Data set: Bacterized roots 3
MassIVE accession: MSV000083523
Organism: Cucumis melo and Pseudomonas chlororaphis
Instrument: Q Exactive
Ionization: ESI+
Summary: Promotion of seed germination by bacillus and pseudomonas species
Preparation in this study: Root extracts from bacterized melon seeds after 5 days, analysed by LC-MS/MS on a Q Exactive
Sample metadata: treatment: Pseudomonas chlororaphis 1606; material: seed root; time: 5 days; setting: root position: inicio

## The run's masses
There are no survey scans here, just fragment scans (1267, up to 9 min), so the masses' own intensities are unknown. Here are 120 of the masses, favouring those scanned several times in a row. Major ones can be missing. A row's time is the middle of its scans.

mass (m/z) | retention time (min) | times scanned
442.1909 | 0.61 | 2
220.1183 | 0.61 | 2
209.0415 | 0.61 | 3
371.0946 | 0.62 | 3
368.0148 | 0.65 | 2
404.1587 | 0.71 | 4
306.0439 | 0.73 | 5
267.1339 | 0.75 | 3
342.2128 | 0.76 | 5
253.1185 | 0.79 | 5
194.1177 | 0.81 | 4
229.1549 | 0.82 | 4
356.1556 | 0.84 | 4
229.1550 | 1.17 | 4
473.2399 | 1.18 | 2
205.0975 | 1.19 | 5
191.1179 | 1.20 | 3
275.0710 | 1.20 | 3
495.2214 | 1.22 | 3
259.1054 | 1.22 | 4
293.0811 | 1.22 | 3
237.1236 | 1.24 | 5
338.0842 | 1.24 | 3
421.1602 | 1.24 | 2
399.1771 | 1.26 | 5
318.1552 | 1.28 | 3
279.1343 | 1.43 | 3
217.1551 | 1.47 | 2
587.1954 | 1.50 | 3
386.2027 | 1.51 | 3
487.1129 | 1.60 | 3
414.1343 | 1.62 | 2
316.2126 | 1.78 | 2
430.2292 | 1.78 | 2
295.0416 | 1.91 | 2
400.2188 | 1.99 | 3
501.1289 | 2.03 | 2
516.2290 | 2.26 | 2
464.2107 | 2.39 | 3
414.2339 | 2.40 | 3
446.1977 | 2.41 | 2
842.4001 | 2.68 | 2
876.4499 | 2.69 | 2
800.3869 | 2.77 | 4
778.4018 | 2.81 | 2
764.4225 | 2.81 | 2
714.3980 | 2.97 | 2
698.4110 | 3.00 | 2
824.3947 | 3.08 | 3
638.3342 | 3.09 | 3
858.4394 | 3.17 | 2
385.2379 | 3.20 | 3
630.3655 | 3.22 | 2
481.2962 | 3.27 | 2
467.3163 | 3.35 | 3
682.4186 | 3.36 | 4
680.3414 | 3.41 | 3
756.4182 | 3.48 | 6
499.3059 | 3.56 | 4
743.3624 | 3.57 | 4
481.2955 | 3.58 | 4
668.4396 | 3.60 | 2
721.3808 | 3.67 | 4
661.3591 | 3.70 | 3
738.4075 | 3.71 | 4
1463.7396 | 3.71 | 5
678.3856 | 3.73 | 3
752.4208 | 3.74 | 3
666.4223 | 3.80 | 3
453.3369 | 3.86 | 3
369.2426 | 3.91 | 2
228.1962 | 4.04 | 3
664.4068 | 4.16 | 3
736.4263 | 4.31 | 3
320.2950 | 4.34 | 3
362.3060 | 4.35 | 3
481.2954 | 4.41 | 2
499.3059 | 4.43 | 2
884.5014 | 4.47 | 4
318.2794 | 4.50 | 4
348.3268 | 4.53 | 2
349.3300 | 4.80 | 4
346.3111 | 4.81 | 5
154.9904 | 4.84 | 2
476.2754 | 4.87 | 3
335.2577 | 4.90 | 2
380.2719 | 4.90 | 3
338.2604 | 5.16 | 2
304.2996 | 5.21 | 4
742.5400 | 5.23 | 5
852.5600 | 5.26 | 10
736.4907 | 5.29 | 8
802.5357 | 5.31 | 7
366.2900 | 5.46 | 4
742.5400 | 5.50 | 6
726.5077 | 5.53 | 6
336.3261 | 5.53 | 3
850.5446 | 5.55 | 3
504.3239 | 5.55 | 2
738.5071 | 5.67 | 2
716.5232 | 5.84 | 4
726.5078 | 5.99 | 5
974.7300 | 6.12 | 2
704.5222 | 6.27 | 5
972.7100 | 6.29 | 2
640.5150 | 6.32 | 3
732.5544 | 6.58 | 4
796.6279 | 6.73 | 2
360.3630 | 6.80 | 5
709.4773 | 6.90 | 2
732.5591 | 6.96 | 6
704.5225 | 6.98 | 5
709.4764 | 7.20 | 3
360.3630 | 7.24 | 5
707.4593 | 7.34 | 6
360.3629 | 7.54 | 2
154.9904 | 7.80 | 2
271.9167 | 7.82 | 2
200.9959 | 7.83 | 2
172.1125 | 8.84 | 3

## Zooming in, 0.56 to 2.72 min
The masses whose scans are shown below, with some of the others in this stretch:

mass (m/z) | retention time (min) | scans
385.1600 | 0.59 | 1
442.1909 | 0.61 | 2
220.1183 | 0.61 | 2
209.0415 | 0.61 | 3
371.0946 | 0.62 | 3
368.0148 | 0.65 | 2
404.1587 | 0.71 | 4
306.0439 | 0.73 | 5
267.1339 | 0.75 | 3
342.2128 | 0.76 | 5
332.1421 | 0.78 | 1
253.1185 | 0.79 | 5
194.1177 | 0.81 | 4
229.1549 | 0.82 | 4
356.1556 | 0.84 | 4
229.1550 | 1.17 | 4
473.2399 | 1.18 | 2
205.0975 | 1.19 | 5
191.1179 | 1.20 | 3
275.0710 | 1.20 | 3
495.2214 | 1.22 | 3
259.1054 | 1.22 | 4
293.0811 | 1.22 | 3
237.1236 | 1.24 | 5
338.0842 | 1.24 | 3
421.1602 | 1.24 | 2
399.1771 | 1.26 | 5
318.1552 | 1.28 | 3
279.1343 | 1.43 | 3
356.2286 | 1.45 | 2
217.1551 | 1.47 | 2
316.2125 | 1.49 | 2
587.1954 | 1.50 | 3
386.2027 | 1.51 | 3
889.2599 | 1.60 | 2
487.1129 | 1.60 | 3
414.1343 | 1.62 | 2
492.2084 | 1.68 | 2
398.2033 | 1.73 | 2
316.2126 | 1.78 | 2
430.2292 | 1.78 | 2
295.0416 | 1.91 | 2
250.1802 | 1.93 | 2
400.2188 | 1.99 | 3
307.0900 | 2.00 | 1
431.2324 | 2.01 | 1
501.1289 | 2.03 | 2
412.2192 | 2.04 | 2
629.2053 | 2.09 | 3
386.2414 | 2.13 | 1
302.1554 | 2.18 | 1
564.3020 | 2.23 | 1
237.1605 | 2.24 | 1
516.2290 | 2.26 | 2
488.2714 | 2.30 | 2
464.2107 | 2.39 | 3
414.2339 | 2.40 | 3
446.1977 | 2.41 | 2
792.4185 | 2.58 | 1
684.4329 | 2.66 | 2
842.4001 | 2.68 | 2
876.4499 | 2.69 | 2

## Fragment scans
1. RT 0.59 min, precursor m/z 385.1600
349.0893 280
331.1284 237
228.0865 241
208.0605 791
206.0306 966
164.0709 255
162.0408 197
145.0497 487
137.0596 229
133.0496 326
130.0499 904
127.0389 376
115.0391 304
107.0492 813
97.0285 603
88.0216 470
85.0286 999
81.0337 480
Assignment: Mass differences fit 3 H2O to 331.1284. By mass alone: 145.0497 C6H9O4+, 130.0499 C5H8NO3+, 127.0389 C6H7O3+, 115.0391 C5H7O3+, 107.0492 C7H7O+, 97.0285 C5H5O2+, 85.0286 C4H5O2+, 81.0337 C5H5O+.

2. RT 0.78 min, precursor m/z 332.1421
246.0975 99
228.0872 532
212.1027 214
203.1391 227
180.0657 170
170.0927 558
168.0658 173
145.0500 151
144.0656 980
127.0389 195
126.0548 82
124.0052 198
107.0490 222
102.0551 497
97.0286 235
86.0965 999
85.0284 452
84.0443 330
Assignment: By mass alone: 170.0927 C7H12N3O2+, 144.0656 C6H10NO3+, 127.0389 C6H7O3+, 126.0548 C6H8NO2+, 107.0490 C7H7O+, 102.0551 C4H8NO2+, 97.0286 C5H5O2+, 86.0965 C5H12N+, 85.0284 C4H5O2+, 84.0443 C4H6NO+.

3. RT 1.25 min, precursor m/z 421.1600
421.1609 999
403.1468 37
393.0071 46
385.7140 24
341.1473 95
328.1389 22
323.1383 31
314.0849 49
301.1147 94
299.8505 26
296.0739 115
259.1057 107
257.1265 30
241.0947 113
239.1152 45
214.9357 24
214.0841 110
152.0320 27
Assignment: Ranked ion formulas (unconfirmed): C18H26N2NaO8+ 0.14.

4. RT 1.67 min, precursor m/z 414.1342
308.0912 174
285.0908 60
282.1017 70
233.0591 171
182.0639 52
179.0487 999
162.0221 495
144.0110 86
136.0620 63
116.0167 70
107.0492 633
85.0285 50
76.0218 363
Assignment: [M+H]+ of C17H23N3O7S; a weak lead is S-(4-Hydroxybenzyl)glutathione, NC(CCC(=O)NC(CSCc1ccc(O)cc1)C(=O)NCC(=O)O)C(=O)O or something close to it. Estimated probability 0.65.
Structure candidates for C17H23N3O7S [M+H]+, most likely first: 17% S-(4-Hydroxybenzyl)glutathione, NC(CCC(=O)NC(CSCc1ccc(O)cc1)C(=O)NCC(=O)O)C(=O)O; 3% NC(CCC(=O)NC(CSCc1ccccc1O)C(=O)NCC(=O)O)C(=O)O; 80% none of these
Fragment ions: 76.0218 C2H6NS+; 85.0285 C4H5O2+; 107.0492 C7H7O+; 116.0167 C4H6NOS+; 144.0110 C5H6NO2S+; 162.0221 C5H8NO3S+; 182.0639 C9H12NOS+; 282.1017 C10H20NO6S+; 285.0908 C12H17N2O4S+; 308.0912 C10H18N3O6S+

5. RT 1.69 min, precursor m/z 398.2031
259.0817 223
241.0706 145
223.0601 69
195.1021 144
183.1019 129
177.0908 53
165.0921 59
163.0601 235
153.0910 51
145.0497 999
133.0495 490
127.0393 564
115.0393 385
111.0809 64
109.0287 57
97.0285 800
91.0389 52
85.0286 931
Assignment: [M+NH4]+ of C16H28O10; a weak lead is C=C(C)CCOC1OC(COC2OCC(O)C(O)C2O)C(O)C(O)C1O or something close to it. Estimated probability 0.52. Class: Fatty Acyls.
Structure candidates for C16H28O10 [M+NH4]+, most likely first: 8% C=C(C)CCOC1OC(COC2OCC(O)C(O)C2O)C(O)C(O)C1O; 5% C=C(C)CCOC1OC(COC2OC(CO)C(O)C2O)C(O)C(O)C1O; 5% CCC=CCOC1OC(COC2OCC(O)C(O)C2O)C(O)C(O)C1O; 82% none of these
Fragment ions: 85.0286 C4H5O2+; 91.0389 C3H7O3+; 97.0285 C5H5O2+; 109.0287 C6H5O2+; 111.0809 C7H11O+; 115.0393 C5H7O3+; 127.0393 C6H7O3+; 133.0495 C5H9O4+; 145.0497 C6H9O4+; 153.0910 C9H13O2+; 163.0601 C6H11O5+; 165.0921 C10H13O2+; 177.0908 C11H13O2+; 183.1019 C10H15O3+; 195.1021 C11H15O3+

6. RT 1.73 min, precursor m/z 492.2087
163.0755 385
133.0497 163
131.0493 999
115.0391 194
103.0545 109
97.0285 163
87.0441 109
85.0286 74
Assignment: Likely formula C21H30O12 ([M+NH4]+, ion C21H34NO12+). Estimated probability 1.00.
Structure candidates for C21H30O12 [M+NH4]+, most likely first: 6% COc1cc(C=CCO)ccc1OC1OC(CO)C(O)C(OC2OCC(O)(CO)C2O)C1O; 4% COc1cc(C=CCOC2OC(COC3OCC(O)(CO)C3O)C(O)C(O)C2O)ccc1O; 4% COc1cc(C=CCO)ccc1OC1OC(COC2OCC(O)(CO)C2O)C(O)C(O)C1O; 86% none of these
Fragment ions: 85.0286 C4H5O2+; 87.0441 C4H7O2+; 97.0285 C5H5O2+; 103.0545 C8H7+; 115.0391 C5H7O3+; 131.0493 C9H7O+; 133.0497 C5H9O4+; 163.0755 C10H11O2+

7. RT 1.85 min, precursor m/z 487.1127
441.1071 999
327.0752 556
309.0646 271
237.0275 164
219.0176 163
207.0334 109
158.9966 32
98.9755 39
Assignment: Reads as metal adduct ion. Estimated probability 0.55.

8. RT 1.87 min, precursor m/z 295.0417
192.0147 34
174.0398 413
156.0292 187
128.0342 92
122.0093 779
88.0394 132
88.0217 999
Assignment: Ion formula probably C9H15N2O5S2+. Another ion of the same compound would help confirm this. Estimated probability 0.72.
Fragment ions: 88.0217 C3H6NS+; 88.0394 C3H6NO2+; 128.0342 C5H6NO3+; 156.0292 C6H6NO4+

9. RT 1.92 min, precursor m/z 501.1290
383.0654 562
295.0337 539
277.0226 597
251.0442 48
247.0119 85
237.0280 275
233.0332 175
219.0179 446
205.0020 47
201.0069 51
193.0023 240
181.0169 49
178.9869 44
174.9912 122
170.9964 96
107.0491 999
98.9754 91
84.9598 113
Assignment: Reads as metal adduct ion. Estimated probability 0.53.

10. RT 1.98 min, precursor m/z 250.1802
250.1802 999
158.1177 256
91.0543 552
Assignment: Likely formula C15H24NO2 ([M]+, ion C15H24NO2+). Estimated probability 0.83.
Structure candidates, most likely first: 14% C[N+](C)(CCCCCC(=O)O)Cc1ccccc1 as [M]+ (in silico); 4% 8-(benzylamino)octanoic acid, O=C(O)CCCCCCCNCc1ccccc1 as [M+H]+; 82% none of these
Fragment ions: 91.0543 C7H7+; 158.1177 C8H16NO2+ (C7H8 lost); 250.1802 C15H24NO2+ (precursor)

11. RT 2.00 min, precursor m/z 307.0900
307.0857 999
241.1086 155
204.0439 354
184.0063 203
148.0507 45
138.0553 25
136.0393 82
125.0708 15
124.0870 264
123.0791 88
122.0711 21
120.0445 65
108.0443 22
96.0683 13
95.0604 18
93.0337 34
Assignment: By mass alone: 138.0553 C7H8NO2+, 124.0870 C6H10N3+, 122.0711 C6H8N3+, 108.0443 C6H6NO+, 95.0604 C5H7N2+, 93.0337 C6H5O+.

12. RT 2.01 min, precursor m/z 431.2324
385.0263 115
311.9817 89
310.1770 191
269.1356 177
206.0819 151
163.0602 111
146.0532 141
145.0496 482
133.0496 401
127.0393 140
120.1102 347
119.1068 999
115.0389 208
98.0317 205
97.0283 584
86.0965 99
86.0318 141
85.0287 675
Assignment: Likely formula C17H32O11 ([M+NH4]+, ion C17H36NO11+). What was isolated is the M+1 isotope of that ion. Estimated probability 0.91.

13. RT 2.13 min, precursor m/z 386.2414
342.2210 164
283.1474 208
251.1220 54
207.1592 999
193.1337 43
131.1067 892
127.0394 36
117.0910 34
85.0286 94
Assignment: By mass alone: 131.1067 C7H15O2+, 85.0286 C4H5O2+.

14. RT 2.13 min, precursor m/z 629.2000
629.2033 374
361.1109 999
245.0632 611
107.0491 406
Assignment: Ranked ion formulas (unconfirmed): C33H34NaO11+ 0.59. Top candidate: [M+Na]+ of C33H34O11. Under C33H34NaO11+: assigned product ions: 361.1109 C13H22NaO10+, 245.0632 C8H14NaO7+, 107.0491 C7H7O+.

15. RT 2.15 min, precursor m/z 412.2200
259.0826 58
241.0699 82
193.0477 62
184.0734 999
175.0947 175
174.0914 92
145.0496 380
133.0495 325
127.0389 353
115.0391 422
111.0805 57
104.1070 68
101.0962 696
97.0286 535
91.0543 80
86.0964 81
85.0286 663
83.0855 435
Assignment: By mass alone: 145.0496 C6H9O4+, 127.0389 C6H7O3+, 115.0391 C5H7O3+, 111.0805 C7H11O+, 104.1070 C5H14NO+, 101.0962 C6H13O+, 97.0286 C5H5O2+, 91.0543 C7H7+, 86.0964 C5H12N+, 85.0286 C4H5O2+, 83.0855 C6H11+.

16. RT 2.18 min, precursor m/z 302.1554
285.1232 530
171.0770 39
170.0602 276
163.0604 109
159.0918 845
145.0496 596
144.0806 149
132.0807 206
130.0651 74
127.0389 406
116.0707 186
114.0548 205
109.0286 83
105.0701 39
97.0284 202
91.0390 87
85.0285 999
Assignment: By mass alone: 144.0806 C10H10N+, 132.0807 C9H10N+, 130.0651 C9H8N+, 109.0286 C6H5O2+, 97.0284 C5H5O2+, 91.0390 C3H7O3+, 85.0285 C4H5O2+.

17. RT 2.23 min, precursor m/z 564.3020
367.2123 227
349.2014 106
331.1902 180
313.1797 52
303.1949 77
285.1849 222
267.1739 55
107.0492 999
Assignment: Ion formula probably C26H46NO12+. Estimated probability 0.74.
Structure candidates for C26H42O12 [M+NH4]+, most likely first: 13% Canavalioside, CC1(C(=O)O)CCCC2(C)C1C(O)C(O)C13CC(O)(CCC21)C(O)(COC1OC(CO)C(O)C(O)C1O)C3; 12% CC1(C(=O)O)CCCC2(C)C1C(O)C(O)C13CC(C(O)OC4OC(CO)C(O)C(O)C4O)C(O)(CCC21)C3; 75% none of these
Fragment ions: 107.0492 C7H7O+; 267.1739 C19H23O+; 285.1849 C19H25O2+; 303.1949 C19H27O3+; 367.2123 C20H31O6+

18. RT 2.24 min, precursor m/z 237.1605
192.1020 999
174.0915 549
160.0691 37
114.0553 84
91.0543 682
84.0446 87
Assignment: Ranked ion formulas (unconfirmed): C13H21N2O2+ 0.80. Top candidate: [M+H]+ of C13H20N2O2. Under C13H21N2O2+: fragments: 192.1020 C11H14NO2+, 174.0915 C11H12NO+, 114.0553 C5H8NO2+, 91.0543 C7H7+, 84.0446 C4H6NO+. Mass differences fit C2H7N to 192.1020.

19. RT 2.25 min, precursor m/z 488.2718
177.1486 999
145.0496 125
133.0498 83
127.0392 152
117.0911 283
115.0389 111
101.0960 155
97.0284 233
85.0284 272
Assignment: Ion formula probably C20H42NO12+. Estimated probability 0.70.
Fragment ions: 85.0284 C4H5O2+; 97.0284 C5H5O2+; 101.0960 C6H13O+; 115.0389 C5H7O3+; 117.0911 C6H13O2+; 127.0392 C6H7O3+; 133.0498 C5H9O4+; 145.0496 C6H9O4+; 177.1486 C9H21O3+

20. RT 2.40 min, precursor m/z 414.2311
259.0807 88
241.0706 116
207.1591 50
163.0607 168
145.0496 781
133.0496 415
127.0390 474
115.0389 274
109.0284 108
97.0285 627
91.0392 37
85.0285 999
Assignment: Ranked ion formulas (unconfirmed): C21H36NO5S+ 0.75. Top candidate: [M+H]+ of C21H35NO5S. Under C21H36NO5S+: fragments: 207.1591 C10H23O4+, 163.0607 C6H11O5+, 145.0496 C6H9O4+, 133.0496 C5H9O4+, 127.0390 C6H7O3+, 115.0389 C5H7O3+, 109.0284 C6H5O2+, 97.0285 C5H5O2+, 85.0285 C4H5O2+.

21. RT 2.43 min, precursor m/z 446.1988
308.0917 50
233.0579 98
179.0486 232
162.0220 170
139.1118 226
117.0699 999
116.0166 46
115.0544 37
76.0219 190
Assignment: By mass alone: 139.1118 C9H15O+, 117.0699 C9H9+.

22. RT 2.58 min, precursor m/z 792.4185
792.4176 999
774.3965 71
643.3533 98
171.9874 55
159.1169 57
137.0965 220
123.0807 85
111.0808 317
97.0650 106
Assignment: By mass alone: 159.1169 C12H15+, 137.0965 C9H13O+, 123.0807 C8H11O+, 111.0808 C7H11O+, 97.0650 C6H9O+.

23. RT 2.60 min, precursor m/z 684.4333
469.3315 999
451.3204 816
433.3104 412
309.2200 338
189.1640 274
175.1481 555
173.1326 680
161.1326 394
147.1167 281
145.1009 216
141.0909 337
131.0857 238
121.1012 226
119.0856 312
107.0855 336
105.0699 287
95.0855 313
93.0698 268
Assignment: Likely formula C36H58O11 ([M+NH4]+, ion C36H62NO11+). Estimated probability 0.94.
Fragment ions: 93.0698 C7H9+; 95.0855 C7H11+; 105.0699 C8H9+; 107.0855 C8H11+; 119.0856 C9H11+; 121.1012 C9H13+; 131.0857 C10H11+; 141.0909 C8H13O2+; 145.1009 C11H13+; 147.1167 C11H15+; 161.1326 C12H17+; 173.1326 C13H17+; 175.1481 C13H19+; 189.1640 C14H21+

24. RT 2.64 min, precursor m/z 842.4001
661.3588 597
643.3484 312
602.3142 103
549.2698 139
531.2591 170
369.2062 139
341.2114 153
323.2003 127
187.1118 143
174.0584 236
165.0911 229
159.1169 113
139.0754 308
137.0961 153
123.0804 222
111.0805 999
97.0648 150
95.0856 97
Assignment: By mass alone: 159.1169 C12H15+, 137.0961 C9H13O+, 123.0804 C8H11O+, 111.0805 C7H11O+, 97.0648 C6H9O+, 95.0856 C7H11+.

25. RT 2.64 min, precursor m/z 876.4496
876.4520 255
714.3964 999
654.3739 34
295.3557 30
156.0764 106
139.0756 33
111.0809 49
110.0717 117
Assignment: Mass differences fit C6H10O5 to 714.3964. By mass alone: 156.0764 C6H10N3O2+.

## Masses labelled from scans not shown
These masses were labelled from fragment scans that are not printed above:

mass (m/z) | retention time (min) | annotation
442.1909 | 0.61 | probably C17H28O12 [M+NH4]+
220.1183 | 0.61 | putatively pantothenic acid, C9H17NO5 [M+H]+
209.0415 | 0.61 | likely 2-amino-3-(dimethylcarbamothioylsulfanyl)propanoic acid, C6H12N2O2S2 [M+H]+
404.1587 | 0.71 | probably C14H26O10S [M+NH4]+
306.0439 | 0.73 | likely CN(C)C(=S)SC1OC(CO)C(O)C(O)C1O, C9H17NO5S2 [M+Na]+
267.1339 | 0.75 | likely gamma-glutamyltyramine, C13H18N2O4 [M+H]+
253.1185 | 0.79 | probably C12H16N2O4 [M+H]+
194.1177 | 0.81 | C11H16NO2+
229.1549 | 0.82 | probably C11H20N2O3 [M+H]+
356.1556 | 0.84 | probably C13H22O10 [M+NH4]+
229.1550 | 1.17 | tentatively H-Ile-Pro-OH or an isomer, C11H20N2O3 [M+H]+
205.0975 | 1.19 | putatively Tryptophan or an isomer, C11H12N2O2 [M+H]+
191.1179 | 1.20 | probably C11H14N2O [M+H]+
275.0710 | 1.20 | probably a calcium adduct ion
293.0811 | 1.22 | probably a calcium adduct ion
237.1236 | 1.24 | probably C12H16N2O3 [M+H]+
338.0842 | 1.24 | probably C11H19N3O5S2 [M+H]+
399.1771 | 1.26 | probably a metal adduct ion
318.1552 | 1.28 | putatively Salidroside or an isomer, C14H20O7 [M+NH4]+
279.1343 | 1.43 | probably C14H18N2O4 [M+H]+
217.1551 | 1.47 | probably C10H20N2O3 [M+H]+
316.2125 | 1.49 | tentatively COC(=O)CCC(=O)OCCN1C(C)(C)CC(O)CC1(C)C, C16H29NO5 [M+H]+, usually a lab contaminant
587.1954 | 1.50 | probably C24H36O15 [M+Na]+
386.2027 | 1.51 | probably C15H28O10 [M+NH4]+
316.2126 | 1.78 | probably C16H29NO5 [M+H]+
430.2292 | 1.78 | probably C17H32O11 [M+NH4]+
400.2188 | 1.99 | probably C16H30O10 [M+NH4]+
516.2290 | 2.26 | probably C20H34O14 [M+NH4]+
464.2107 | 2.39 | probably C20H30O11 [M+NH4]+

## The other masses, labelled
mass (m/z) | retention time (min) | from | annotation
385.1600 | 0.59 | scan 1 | unknown
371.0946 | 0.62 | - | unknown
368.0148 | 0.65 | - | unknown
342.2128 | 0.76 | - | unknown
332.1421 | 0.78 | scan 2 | unknown
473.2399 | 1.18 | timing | probably [2M+H]+ of the molecule that gives 237.1236 (C12H16N2O3)
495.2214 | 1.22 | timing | probably [2M+Na]+ of the molecule that gives 237.1236 (C12H16N2O3)
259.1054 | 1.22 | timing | probably [M+Na]+ of the molecule that gives 237.1236 (C12H16N2O3)
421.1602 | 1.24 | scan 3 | unknown
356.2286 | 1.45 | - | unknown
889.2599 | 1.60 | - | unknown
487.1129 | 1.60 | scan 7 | probably a metal adduct ion
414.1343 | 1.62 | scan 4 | tentatively S-(4-Hydroxybenzyl)glutathione or an isomer, C17H23N3O7S [M+H]+
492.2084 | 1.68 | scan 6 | probably C21H30O12 [M+NH4]+
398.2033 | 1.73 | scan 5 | tentatively C=C(C)CCOC1OC(COC2OCC(O)C(O)C2O)C(O)C(O)C1O or an isomer, C16H28O10 [M+NH4]+
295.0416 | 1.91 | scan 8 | tentatively C9H15N2O5S2+
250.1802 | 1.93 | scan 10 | probably C15H24NO2 [M]+
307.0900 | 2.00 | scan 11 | unknown
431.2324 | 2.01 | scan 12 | perhaps an isotope peak of C17H36NO11+
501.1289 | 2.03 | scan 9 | probably a metal adduct ion
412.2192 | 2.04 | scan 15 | unknown
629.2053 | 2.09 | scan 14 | unknown
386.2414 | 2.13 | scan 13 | unknown
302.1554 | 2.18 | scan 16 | unknown
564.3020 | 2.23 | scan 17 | tentatively C26H46NO12+
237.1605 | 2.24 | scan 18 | unknown
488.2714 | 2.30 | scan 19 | tentatively C20H42NO12+
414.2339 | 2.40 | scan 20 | unknown
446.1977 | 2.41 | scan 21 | unknown
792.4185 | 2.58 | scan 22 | unknown
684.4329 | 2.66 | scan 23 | probably C36H58O11 [M+NH4]+
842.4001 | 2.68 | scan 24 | unknown
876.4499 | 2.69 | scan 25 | unknown

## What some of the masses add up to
- At 1.24 min, 4 masses probably come from one molecule, C12H16N2O3: 237.1236 [M+H]+, 259.1054 [M+Na]+, 473.2399 [2M+H]+ and 495.2214 [2M+Na]+.